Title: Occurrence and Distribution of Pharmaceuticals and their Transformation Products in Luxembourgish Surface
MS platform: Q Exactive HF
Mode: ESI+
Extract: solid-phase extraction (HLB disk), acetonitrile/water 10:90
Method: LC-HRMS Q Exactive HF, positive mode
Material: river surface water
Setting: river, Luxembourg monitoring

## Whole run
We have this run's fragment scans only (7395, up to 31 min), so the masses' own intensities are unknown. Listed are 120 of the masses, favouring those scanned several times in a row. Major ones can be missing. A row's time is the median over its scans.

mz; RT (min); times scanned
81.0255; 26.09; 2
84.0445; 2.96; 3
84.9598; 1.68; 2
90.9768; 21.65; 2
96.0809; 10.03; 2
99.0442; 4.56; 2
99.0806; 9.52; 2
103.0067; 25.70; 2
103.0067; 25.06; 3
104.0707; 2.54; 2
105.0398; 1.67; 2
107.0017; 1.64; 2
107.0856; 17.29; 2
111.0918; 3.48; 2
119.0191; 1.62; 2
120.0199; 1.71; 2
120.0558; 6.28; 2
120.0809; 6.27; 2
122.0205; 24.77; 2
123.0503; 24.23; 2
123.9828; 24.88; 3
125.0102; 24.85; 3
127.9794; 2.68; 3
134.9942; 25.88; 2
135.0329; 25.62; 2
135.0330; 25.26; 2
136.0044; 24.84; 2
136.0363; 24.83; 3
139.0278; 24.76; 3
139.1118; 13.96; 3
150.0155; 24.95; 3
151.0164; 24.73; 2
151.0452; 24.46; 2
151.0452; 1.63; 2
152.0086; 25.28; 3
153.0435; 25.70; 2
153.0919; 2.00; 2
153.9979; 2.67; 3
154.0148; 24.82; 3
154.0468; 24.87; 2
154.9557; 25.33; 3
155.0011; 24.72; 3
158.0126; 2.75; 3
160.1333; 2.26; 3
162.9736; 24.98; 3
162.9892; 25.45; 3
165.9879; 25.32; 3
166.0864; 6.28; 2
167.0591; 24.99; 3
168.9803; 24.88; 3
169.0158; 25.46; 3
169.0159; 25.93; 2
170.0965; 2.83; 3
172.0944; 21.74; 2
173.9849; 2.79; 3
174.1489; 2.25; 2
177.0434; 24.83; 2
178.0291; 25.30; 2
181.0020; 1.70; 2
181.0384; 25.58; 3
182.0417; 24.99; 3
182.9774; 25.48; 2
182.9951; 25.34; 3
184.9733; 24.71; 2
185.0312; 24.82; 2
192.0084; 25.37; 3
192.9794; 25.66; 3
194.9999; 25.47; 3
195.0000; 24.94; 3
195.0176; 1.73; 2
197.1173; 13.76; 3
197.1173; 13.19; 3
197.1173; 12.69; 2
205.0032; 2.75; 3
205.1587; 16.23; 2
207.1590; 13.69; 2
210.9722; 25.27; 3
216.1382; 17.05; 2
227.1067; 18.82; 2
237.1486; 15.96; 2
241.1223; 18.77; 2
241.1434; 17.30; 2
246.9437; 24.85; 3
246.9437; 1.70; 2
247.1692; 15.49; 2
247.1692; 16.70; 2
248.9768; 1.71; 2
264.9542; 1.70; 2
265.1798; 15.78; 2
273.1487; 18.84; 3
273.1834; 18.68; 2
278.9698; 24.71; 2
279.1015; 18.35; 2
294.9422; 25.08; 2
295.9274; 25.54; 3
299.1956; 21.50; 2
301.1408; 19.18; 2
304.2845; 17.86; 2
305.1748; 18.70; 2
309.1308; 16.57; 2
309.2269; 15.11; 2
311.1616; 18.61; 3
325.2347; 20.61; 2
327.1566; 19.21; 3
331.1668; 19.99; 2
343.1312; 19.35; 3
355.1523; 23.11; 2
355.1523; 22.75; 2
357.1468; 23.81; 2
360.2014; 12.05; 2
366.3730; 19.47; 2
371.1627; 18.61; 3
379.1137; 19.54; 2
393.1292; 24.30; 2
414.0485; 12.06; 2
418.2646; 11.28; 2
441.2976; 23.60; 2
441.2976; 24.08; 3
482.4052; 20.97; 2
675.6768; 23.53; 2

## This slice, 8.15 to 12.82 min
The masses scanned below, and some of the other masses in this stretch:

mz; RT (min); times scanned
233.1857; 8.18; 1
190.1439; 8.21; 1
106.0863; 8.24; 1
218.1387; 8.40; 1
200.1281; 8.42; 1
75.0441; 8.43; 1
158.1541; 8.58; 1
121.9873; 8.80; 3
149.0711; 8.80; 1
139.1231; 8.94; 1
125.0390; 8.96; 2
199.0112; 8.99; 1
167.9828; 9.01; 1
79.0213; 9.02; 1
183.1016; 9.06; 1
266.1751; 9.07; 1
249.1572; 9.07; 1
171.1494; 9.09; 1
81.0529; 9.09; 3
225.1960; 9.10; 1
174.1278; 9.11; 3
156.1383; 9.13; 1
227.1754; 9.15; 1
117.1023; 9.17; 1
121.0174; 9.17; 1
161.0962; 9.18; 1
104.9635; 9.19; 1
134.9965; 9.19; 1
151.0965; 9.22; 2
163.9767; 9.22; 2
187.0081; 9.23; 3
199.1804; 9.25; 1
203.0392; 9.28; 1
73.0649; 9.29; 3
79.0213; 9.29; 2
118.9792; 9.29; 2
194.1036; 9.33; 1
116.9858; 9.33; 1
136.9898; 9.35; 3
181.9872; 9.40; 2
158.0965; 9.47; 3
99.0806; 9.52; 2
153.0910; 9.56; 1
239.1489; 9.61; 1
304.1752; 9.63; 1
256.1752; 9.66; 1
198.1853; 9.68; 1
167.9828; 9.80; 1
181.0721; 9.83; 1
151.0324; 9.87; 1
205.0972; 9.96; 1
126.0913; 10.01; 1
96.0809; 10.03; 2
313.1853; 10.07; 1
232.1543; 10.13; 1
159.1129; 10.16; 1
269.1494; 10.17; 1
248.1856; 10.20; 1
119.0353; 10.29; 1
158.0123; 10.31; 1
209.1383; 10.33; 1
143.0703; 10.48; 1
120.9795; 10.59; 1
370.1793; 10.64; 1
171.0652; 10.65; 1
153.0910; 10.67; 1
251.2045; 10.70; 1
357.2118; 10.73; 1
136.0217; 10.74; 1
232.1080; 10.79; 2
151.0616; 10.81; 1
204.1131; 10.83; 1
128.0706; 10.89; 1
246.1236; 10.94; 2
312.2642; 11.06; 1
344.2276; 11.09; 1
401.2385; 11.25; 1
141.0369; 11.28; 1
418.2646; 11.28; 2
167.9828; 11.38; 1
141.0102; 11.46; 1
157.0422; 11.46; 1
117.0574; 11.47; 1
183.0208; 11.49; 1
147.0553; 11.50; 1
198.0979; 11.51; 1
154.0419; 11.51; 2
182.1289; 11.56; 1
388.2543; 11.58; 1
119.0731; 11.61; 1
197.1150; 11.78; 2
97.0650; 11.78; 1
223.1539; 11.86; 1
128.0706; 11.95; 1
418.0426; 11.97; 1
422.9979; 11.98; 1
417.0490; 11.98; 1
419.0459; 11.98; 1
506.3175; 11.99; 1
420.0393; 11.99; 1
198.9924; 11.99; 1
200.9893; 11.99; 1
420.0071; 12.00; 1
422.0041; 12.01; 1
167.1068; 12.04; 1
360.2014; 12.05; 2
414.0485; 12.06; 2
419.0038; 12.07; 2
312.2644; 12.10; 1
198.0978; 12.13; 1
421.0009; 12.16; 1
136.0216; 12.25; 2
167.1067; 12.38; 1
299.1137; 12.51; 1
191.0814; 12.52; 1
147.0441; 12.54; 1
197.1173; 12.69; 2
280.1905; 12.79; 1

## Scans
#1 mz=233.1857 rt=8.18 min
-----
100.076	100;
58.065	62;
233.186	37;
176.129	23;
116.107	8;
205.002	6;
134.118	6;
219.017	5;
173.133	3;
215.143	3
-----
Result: C11H25N2O3+; most likely C11H24N2O3 as [M+H]+. No structure assigned. Confidence 0.81.
Peaks:
233.186 C11H25N2O3+ (precursor)
176.129 C8H18NO3+ (loss of C3H7N)
134.118 C6H16NO2+ (loss of C5H9NO)
116.107 C6H14NO+
100.076 C5H10NO+
58.065 C3H8N+

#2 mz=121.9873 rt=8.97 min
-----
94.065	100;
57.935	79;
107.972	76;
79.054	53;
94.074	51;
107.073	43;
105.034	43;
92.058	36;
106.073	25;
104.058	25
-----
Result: No confident match or formula.

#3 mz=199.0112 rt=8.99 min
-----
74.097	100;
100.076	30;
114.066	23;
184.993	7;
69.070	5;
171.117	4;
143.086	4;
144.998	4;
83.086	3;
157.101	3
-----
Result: Not annotated.

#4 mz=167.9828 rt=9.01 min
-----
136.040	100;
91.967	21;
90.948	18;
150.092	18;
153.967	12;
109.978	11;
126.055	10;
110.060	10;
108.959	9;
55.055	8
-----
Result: Not annotated.

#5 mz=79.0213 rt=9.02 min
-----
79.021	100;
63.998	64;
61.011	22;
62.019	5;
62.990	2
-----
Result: [M+H]+ of C2H6OS: Dimethyl sulfoxide, C[S+](C)[O-]. Confidence 0.90.
Peaks:
79.021 C2H7OS+ (precursor)
61.011 C2H5S+ (loss of H2O)
Ranked candidates for C2H6OS [M+H]+:
Dimethyl sulfoxide, C[S+](C)[O-], p=0.90
other, p=0.10

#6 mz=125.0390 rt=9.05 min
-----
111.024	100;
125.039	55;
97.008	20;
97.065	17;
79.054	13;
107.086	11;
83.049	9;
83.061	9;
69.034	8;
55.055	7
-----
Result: Neutral losses: C2H4 to 97.008.

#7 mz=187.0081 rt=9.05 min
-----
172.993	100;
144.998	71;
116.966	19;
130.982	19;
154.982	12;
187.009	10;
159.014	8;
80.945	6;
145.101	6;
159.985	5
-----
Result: Neutral losses: CH4O to 154.982, C2H2O to 144.998.

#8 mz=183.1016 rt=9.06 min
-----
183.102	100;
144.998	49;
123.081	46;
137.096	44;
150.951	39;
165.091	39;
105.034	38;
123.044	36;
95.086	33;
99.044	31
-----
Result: C10H15O3+; most likely C10H14O3 as [M+H]+. No structure assigned. Confidence 0.76.
Peaks:
183.102 C10H15O3+ (precursor)
165.091 C10H13O2+ (loss of H2O)
137.096 C9H13O+ (loss of CH2O2)
123.081 C8H11O+ (loss of C2H4O2)
123.044 C7H7O2+ (loss of C3H8O)
105.034 C7H5O+
99.044 C5H7O2+ (loss of C5H8O)
95.086 C7H11+ (loss of C3H4O3)

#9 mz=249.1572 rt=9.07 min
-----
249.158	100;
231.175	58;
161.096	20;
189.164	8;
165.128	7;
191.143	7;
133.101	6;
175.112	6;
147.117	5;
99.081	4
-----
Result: Ion formula probably C12H22N2NaO2+. Another ion of the same compound would help confirm this.

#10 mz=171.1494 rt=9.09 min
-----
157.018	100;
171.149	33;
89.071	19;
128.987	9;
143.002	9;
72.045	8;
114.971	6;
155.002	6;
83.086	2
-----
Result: Ion formula probably C9H19N2O+. Some main peaks are unassigned, so the spectrum may be mixed.

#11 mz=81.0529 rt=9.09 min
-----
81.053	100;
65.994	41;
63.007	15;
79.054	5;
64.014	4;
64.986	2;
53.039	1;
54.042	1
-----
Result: Ion formula probably C5H6N+. What was isolated is the M+1 isotope of that ion.

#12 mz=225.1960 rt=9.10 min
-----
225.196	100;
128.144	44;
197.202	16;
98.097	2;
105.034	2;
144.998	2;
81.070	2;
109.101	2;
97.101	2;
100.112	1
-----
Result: Ion formula probably C13H25N2O+. Confidence 0.66.
Peaks:
225.196 C13H25N2O+ (precursor)
197.202 C12H25N2+ (loss of CO)
128.144 C8H18N+ (loss of C5H7NO)
105.034 C7H5O+
98.097 C6H12N+
81.070 C6H9+

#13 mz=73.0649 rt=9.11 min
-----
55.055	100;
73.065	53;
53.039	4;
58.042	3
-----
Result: C4H9O+; most likely C4H8O as [M+H]+. No structure assigned. Confidence 0.95. Likely class: Organooxygen compounds.
Peaks:
73.065 C4H9O+ (precursor)
55.055 C4H7+ (loss of H2O)
Ranked candidates for C4H8O [M+H]+:
Butanone, CCC(C)=O, p=0.47
2-methylpropanal, CC(C)C=O, p=0.11
other, p=0.42

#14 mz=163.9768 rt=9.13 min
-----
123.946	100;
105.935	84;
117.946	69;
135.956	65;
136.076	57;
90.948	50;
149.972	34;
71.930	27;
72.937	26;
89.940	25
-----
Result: Reads as inorganic or metal-containing ion. Confidence 0.80.

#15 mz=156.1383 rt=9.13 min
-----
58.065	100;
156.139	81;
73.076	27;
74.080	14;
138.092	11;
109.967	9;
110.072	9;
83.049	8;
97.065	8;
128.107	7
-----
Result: C9H18NO+; most likely C9H17NO as [M+H]+. No structure assigned. Confidence 0.73.
Peaks:
156.139 C9H18NO+ (precursor)
128.107 C7H14NO+ (loss of C2H4)
97.065 C6H9O+ (loss of C3H9N)
83.049 C5H7O+ (loss of C4H11N)
58.065 C3H8N+ (loss of C6H10O)
Ranked candidates for C9H17NO [M+H]+:
Triacetonamine, CC1(C)CC(=O)CC(C)(C)N1, p=0.33
other, p=0.67

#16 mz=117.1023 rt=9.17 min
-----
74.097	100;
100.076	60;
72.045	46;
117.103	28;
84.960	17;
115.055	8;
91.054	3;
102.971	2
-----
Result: [M+H]+ of C5H12N2O, probably 1,1-diethylurea, CCN(CC)C(N)=O. Confidence 0.74.
Peaks:
117.103 C5H13N2O+ (precursor)
100.076 C5H10NO+ (loss of NH3)
74.097 C4H12N+ (loss of HNCO)
72.045 C3H6NO+ (loss of C2H7N)
Ranked candidates for C5H12N2O [M+H]+:
1,1-diethylurea, CCN(CC)C(N)=O, p=0.74
other, p=0.26

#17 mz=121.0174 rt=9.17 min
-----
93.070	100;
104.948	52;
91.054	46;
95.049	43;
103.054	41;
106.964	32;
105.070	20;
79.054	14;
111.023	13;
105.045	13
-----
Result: No confident match or formula.

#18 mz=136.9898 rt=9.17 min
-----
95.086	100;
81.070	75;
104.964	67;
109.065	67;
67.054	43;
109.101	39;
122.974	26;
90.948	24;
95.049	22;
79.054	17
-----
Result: Neutral losses: CH4O to 104.964, C2H6O to 90.948.

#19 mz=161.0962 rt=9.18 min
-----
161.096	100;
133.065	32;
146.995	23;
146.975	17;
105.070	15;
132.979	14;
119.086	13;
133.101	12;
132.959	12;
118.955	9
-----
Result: Ion formula probably C11H13O+.

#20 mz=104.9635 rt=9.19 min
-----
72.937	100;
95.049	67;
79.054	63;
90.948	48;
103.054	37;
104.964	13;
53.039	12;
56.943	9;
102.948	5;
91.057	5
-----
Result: Probably not a sample metabolite as such: iron adduct ion, FeCH5O2+. Confidence 0.97.

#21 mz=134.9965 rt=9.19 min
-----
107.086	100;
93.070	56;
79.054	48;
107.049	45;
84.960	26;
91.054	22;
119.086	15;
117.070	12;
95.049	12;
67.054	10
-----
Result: No confident match or formula.

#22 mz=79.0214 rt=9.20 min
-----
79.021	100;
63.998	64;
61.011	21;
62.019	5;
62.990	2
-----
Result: [M+H]+ of C2H6OS: Dimethyl sulfoxide, C[S+](C)[O-]. Confidence 0.90.
Peaks:
79.021 C2H7OS+ (precursor)
61.011 C2H5S+ (loss of H2O)
Ranked candidates for C2H6OS [M+H]+:
Dimethyl sulfoxide, C[S+](C)[O-], p=0.90
other, p=0.10

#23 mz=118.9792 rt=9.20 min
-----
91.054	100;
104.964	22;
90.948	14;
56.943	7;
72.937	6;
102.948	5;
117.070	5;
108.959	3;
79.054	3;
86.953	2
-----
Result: Neutral losses: C2H4 to 90.948.

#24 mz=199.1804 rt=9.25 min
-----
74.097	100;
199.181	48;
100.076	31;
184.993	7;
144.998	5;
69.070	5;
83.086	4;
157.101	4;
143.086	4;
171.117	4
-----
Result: Tentatively 3-cyclohexyl-1,1-diethylurea, CCN(CC)C(=O)NC1CCCCC1 or a related isomer (C11H22N2O, [M+H]+). Confidence 0.51. Likely class: Organic carbonic acids and derivatives.
Peaks:
199.181 C11H23N2O+ (precursor)
100.076 C5H10NO+ (loss of C6H13N)
83.086 C6H11+
74.097 C4H12N+
69.070 C5H9+
Ranked candidates for C11H22N2O [M+H]+:
3-cyclohexyl-1,1-diethylurea, CCN(CC)C(=O)NC1CCCCC1, p=0.28
other, p=0.72

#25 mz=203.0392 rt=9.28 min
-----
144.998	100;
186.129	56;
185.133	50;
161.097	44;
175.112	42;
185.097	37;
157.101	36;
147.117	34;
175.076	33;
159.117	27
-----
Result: No confident match or formula.

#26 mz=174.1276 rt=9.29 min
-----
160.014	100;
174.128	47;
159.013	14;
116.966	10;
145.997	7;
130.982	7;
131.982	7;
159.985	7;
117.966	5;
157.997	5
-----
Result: Ion formula probably C12H16N+. This spectrum alone may not be enough to confirm it. Some main peaks are unassigned, so the spectrum may be mixed.

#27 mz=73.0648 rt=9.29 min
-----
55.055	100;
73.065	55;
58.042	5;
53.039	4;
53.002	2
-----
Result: C4H9O+; most likely C4H8O as [M+H]+. No structure assigned. Confidence 0.95.
Peaks:
73.065 C4H9O+ (precursor)
55.055 C4H7+ (loss of H2O)
Ranked candidates for C4H8O [M+H]+:
Butanone, CCC(C)=O, p=0.47
2-methylpropanal, CC(C)C=O, p=0.11
other, p=0.42

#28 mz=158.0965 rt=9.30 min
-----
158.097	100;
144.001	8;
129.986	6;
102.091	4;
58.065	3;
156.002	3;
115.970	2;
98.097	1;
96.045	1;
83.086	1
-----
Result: Ion formula probably C11H12N+. Another ion of the same compound would help confirm this.

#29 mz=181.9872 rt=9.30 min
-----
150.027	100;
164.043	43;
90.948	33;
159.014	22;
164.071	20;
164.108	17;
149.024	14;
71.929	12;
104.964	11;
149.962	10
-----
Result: Probably not a sample metabolite as such: iron adduct ion, FeC3H10O5+. This scan alone may not settle the call. Confidence 0.95.

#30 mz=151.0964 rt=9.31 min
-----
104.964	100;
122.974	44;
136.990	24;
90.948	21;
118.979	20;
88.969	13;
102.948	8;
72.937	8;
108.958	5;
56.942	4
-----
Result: C6H15O4+; most likely C6H14O4 as [M+H]+. No structure assigned. Some main peaks are unassigned, so the spectrum may be mixed.

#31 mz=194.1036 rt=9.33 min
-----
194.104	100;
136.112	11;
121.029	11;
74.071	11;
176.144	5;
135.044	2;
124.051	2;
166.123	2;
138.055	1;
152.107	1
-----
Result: Ion formula probably C8H12N5O+. This spectrum alone may not be enough to confirm it.

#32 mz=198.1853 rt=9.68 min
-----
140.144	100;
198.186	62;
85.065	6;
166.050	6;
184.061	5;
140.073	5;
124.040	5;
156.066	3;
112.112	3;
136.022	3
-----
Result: Formula candidates: C12H24NO+ 0.40. Small ions: 140.144 C9H18N+, 85.065 C5H9O+.

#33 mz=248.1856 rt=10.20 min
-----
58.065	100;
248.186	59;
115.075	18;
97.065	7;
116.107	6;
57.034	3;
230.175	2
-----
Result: Composition C12H26NO4+; not identified further. Confidence 0.90.
Peaks:
248.186 C12H26NO4+ (precursor)
116.107 C6H14NO+
115.075 C6H11O2+
97.065 C6H9O+
58.065 C3H8N+

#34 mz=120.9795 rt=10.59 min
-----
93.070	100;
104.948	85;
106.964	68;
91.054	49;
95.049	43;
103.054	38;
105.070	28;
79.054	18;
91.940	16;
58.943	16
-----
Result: Probably not a sample metabolite as such: nickel adduct ion, NiC2H7O2+. Confidence 0.88.

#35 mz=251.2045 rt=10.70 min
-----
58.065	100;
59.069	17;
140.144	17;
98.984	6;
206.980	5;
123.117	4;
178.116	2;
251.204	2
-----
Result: Unknown.

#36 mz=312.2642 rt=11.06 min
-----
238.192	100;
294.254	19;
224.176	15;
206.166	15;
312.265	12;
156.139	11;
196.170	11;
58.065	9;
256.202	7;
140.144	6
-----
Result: Ion formula probably C17H34N3O2+. Confidence 0.66.
Peaks:
312.265 C17H34N3O2+ (precursor)
294.254 C17H32N3O+ (loss of H2O)
256.202 C13H26N3O2+ (loss of C4H8)
238.192 C13H24N3O+ (loss of C4H10O)
224.176 C12H22N3O+ (loss of C5H12O)
196.170 C12H22NO+
156.139 C9H18NO+
140.144 C9H18N+
58.065 C3H8N+

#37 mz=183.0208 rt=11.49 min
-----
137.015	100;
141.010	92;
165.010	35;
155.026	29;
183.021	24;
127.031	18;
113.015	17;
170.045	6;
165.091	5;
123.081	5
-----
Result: C9H8ClO2+; most likely C9H7ClO2 as [M+H]+. No structure assigned. Confidence 0.72.
Peaks:
183.021 C9H8ClO2+ (precursor)
165.010 C9H6ClO+ (loss of H2O)
155.026 C8H8ClO+ (loss of CO)
141.010 C7H6ClO+ (loss of C2H2O)
137.015 C8H6Cl+ (loss of CH2O2)
127.031 C7H8Cl+ (loss of C2O2)
113.015 C6H6Cl+ (loss of C3H2O2)

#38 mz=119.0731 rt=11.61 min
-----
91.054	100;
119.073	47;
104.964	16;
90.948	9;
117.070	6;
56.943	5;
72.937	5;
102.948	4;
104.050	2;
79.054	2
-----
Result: Small ions: 91.054 C7H7+.

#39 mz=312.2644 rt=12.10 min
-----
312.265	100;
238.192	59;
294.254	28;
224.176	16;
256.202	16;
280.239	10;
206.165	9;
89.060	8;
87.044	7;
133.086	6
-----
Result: Ion formula probably C17H34N3O2+. Confidence 0.66.
Peaks:
312.265 C17H34N3O2+ (precursor)
294.254 C17H32N3O+ (loss of H2O)
280.239 C16H30N3O+ (loss of CH4O)
256.202 C13H26N3O2+ (loss of C4H8)
238.192 C13H24N3O+ (loss of C4H10O)
224.176 C12H22N3O+ (loss of C5H12O)
87.044 C4H7O2+

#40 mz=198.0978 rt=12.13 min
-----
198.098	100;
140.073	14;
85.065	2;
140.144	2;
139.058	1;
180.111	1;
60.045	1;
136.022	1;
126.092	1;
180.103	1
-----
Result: Small ions: 60.045 C2H6NO+.

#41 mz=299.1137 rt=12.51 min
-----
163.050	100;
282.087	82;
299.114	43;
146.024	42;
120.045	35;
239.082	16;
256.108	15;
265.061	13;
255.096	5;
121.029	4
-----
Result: [M+H]+ of C15H14N4O3, probably 4-[[4-(carbamoylamino)benzoyl]amino]benzamide, NC(=O)Nc1ccc(C(=O)Nc2ccc(C(N)=O)cc2)cc1. Confidence 0.78.
Peaks:
299.114 C15H15N4O3+ (precursor)
282.087 C15H12N3O3+ (loss of NH3)
256.108 C14H14N3O2+ (loss of HNCO)
239.082 C14H11N2O2+ from *c1ccc(C(=O)Nc2ccc(C(N)=O)cc2)cc1
163.050 C8H7N2O2+
120.045 C7H6NO+ from *c1ccc(C(N)=O)cc1
Ranked candidates for C15H14N4O3 [M+H]+:
4-[[4-(carbamoylamino)benzoyl]amino]benzamide, NC(=O)Nc1ccc(C(=O)Nc2ccc(C(N)=O)cc2)cc1, p=0.78
other, p=0.22

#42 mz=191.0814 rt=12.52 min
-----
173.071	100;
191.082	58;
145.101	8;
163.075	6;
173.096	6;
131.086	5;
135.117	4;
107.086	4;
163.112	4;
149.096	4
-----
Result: C10H11N2O2+; most likely C10H10N2O2 as [M+H]+. No structure assigned. Confidence 0.89.
Peaks:
191.082 C10H11N2O2+ (precursor)
173.071 C10H9N2O+ (loss of H2O)
Ranked candidates for C10H10N2O2 [M+H]+:
2-[(1S)-1-hydroxyethyl]-1H-quinazolin-4-one, CC(O)c1nc(O)c2ccccc2n1, p=0.12
O=c1[nH]c2cccc3c2n1CCC3O, p=0.06
2-hydroxy-2,3-dihydro-1H-pyrazolo[1,2-a]indazol-5-one, O=c1c2ccccc2n2n1CC(O)C2, p=0.04
other, p=0.78

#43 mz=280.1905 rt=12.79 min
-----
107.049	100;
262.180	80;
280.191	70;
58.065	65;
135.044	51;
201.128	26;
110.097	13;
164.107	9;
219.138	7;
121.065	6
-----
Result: C16H26NO3+; most likely C16H25NO3 as [M+H]+. No structure assigned. Confidence 0.91.
Peaks:
280.191 C16H26NO3+ (precursor)
262.180 C16H24NO2+ (loss of H2O)
219.138 C14H19O2+ (loss of C2H7NO)
201.128 C14H17O+
164.107 C10H14NO+
135.044 C8H7O2+
121.065 C8H9O+
110.097 C7H12N+
107.049 C7H7O+
58.065 C3H8N+
Ranked candidates for C16H25NO3 [M+H]+:
C[N+](C)([O-])CC(c1ccc(O)cc1)C1(O)CCCCC1, p=0.39
Tramadol N-Oxide, COc1cccc(C2(O)CCCCC2C[N+](C)(C)[O-])c1, p=0.05
other, p=0.56

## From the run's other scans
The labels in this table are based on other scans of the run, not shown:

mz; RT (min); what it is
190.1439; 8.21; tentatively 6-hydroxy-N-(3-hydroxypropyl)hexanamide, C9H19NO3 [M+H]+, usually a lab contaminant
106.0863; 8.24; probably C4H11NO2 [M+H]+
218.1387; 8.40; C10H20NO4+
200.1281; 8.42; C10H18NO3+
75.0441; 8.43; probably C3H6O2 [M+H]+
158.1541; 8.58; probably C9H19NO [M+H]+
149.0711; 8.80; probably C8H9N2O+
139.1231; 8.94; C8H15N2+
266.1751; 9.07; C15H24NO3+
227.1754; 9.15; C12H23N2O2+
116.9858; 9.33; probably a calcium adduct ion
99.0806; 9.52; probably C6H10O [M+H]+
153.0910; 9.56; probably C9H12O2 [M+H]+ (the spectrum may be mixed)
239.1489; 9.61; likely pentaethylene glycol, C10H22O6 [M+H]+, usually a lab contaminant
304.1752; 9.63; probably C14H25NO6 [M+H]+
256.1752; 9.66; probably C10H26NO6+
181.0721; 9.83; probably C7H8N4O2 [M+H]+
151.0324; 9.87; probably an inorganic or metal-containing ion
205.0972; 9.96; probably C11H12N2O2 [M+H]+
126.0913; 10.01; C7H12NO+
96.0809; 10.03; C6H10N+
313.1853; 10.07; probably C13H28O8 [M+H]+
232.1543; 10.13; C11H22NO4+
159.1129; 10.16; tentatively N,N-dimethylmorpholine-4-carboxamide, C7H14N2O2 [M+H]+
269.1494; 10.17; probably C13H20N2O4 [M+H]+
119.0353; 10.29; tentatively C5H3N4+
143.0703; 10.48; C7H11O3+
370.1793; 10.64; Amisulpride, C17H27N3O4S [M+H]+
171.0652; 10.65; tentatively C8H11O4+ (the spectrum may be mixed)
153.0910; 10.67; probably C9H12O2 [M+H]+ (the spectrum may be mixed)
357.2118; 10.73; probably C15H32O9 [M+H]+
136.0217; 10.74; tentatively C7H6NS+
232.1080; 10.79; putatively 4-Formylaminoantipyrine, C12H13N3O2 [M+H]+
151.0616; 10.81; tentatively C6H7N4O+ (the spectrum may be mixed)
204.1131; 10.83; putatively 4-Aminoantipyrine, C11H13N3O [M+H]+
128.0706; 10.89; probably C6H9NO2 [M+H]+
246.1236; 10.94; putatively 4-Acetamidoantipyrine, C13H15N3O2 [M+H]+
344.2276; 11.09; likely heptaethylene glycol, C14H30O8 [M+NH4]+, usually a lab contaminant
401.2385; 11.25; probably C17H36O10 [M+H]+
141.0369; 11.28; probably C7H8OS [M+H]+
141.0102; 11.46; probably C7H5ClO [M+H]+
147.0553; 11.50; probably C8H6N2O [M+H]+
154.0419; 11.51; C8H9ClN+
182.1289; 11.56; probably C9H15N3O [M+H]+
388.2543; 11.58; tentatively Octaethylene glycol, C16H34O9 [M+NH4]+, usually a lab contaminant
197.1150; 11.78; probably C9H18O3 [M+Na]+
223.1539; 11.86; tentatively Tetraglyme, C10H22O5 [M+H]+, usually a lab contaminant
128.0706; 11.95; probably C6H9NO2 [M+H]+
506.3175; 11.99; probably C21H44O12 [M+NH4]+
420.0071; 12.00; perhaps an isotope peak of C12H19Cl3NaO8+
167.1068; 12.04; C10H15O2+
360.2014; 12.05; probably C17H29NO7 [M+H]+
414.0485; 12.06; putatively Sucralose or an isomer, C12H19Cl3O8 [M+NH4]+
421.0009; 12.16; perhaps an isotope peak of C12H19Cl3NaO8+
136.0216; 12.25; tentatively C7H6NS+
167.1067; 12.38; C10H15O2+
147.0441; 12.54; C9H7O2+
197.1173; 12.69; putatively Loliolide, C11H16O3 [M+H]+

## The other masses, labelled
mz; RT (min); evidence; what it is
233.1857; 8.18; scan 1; probably C11H24N2O3 [M+H]+
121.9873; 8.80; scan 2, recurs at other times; no label (perhaps background, or a peak's tail)
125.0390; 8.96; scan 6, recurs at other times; no label (perhaps background, or a peak's tail)
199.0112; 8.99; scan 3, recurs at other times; no label (perhaps background, or a peak's tail)
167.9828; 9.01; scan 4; no label
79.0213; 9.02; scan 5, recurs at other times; Dimethyl sulfoxide, C2H6OS [M+H]+, usually a lab contaminant (perhaps background, or a peak's tail)
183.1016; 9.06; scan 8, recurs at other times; probably C10H14O3 [M+H]+ (perhaps background, or a peak's tail)
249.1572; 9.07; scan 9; tentatively C12H22N2NaO2+
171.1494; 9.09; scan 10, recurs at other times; tentatively C9H19N2O+ (the spectrum may be mixed) (perhaps background, or a peak's tail)
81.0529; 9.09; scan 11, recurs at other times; perhaps an isotope peak of C5H6N+ (perhaps background, or a peak's tail)
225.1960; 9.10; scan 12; tentatively C13H25N2O+
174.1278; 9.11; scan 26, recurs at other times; tentatively C12H16N+ (the spectrum may be mixed) (perhaps background, or a peak's tail)
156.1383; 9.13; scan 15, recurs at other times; probably C9H17NO [M+H]+ (perhaps background, or a peak's tail)
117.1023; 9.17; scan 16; likely 1,1-diethylurea, C5H12N2O [M+H]+, usually a lab contaminant
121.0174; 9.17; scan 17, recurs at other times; no label (perhaps background, or a peak's tail)
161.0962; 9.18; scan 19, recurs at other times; tentatively C11H13O+ (perhaps background, or a peak's tail)
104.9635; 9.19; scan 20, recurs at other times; probably an iron adduct ion (perhaps background, or a peak's tail)
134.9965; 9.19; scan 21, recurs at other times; no label (perhaps background, or a peak's tail)
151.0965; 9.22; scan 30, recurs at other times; probably C6H14O4 [M+H]+ (the spectrum may be mixed) (perhaps background, or a peak's tail)
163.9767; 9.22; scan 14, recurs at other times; probably an inorganic or metal-containing ion (perhaps background, or a peak's tail)
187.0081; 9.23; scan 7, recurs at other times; no label (perhaps background, or a peak's tail)
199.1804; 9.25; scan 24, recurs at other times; tentatively 3-cyclohexyl-1,1-diethylurea or an isomer, C11H22N2O [M+H]+ (perhaps background, or a peak's tail)
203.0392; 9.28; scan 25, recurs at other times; no label (perhaps background, or a peak's tail)
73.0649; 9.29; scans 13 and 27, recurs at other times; probably C4H8O [M+H]+ (perhaps background, or a peak's tail)
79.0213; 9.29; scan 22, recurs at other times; Dimethyl sulfoxide, C2H6OS [M+H]+, usually a lab contaminant (perhaps background, or a peak's tail)
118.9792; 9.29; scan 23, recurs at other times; no label (perhaps background, or a peak's tail)
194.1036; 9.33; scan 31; tentatively C8H12N5O+
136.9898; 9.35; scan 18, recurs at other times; no label (perhaps background, or a peak's tail)
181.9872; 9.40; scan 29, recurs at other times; probably an iron adduct ion (perhaps background, or a peak's tail)
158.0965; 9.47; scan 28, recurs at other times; tentatively C11H12N+ (perhaps background, or a peak's tail)
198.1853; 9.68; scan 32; no label
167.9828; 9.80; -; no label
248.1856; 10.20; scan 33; C12H26NO4+
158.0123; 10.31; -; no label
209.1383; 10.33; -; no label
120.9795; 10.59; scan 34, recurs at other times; probably a nickel adduct ion (perhaps background, or a peak's tail)
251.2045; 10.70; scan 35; no label
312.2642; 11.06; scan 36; tentatively C17H34N3O2+
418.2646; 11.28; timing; probably [M+NH4]+ of the molecule that gives 401.2385 (C17H36O10)
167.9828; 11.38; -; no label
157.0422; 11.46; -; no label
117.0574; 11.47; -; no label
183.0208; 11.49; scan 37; probably C9H7ClO2 [M+H]+
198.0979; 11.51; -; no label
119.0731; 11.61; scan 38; no label
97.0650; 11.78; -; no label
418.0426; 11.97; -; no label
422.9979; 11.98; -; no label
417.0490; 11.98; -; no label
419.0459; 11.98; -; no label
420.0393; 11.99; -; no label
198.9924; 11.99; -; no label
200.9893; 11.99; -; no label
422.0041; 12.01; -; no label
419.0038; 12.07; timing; probably [M+Na]+ of the molecule that gives 414.0485 (putatively Sucralose or an isomer)
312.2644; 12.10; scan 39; tentatively C17H34N3O2+
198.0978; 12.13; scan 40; no label
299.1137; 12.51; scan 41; likely 4-[[4-(carbamoylamino)benzoyl]amino]benzamide, C15H14N4O3 [M+H]+
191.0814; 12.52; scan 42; probably C10H10N2O2 [M+H]+
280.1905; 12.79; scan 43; probably C16H25NO3 [M+H]+

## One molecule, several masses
- At 11.25 min, 2 masses probably come from one molecule, C17H36O10: 401.2385 [M+H]+ and 418.2646 [M+NH4]+.
- At 12.06 min, 2 masses probably come from one molecule, putatively Sucralose or an isomer (C12H19Cl3O8): 414.0485 [M+NH4]+ and 419.0038 [M+Na]+.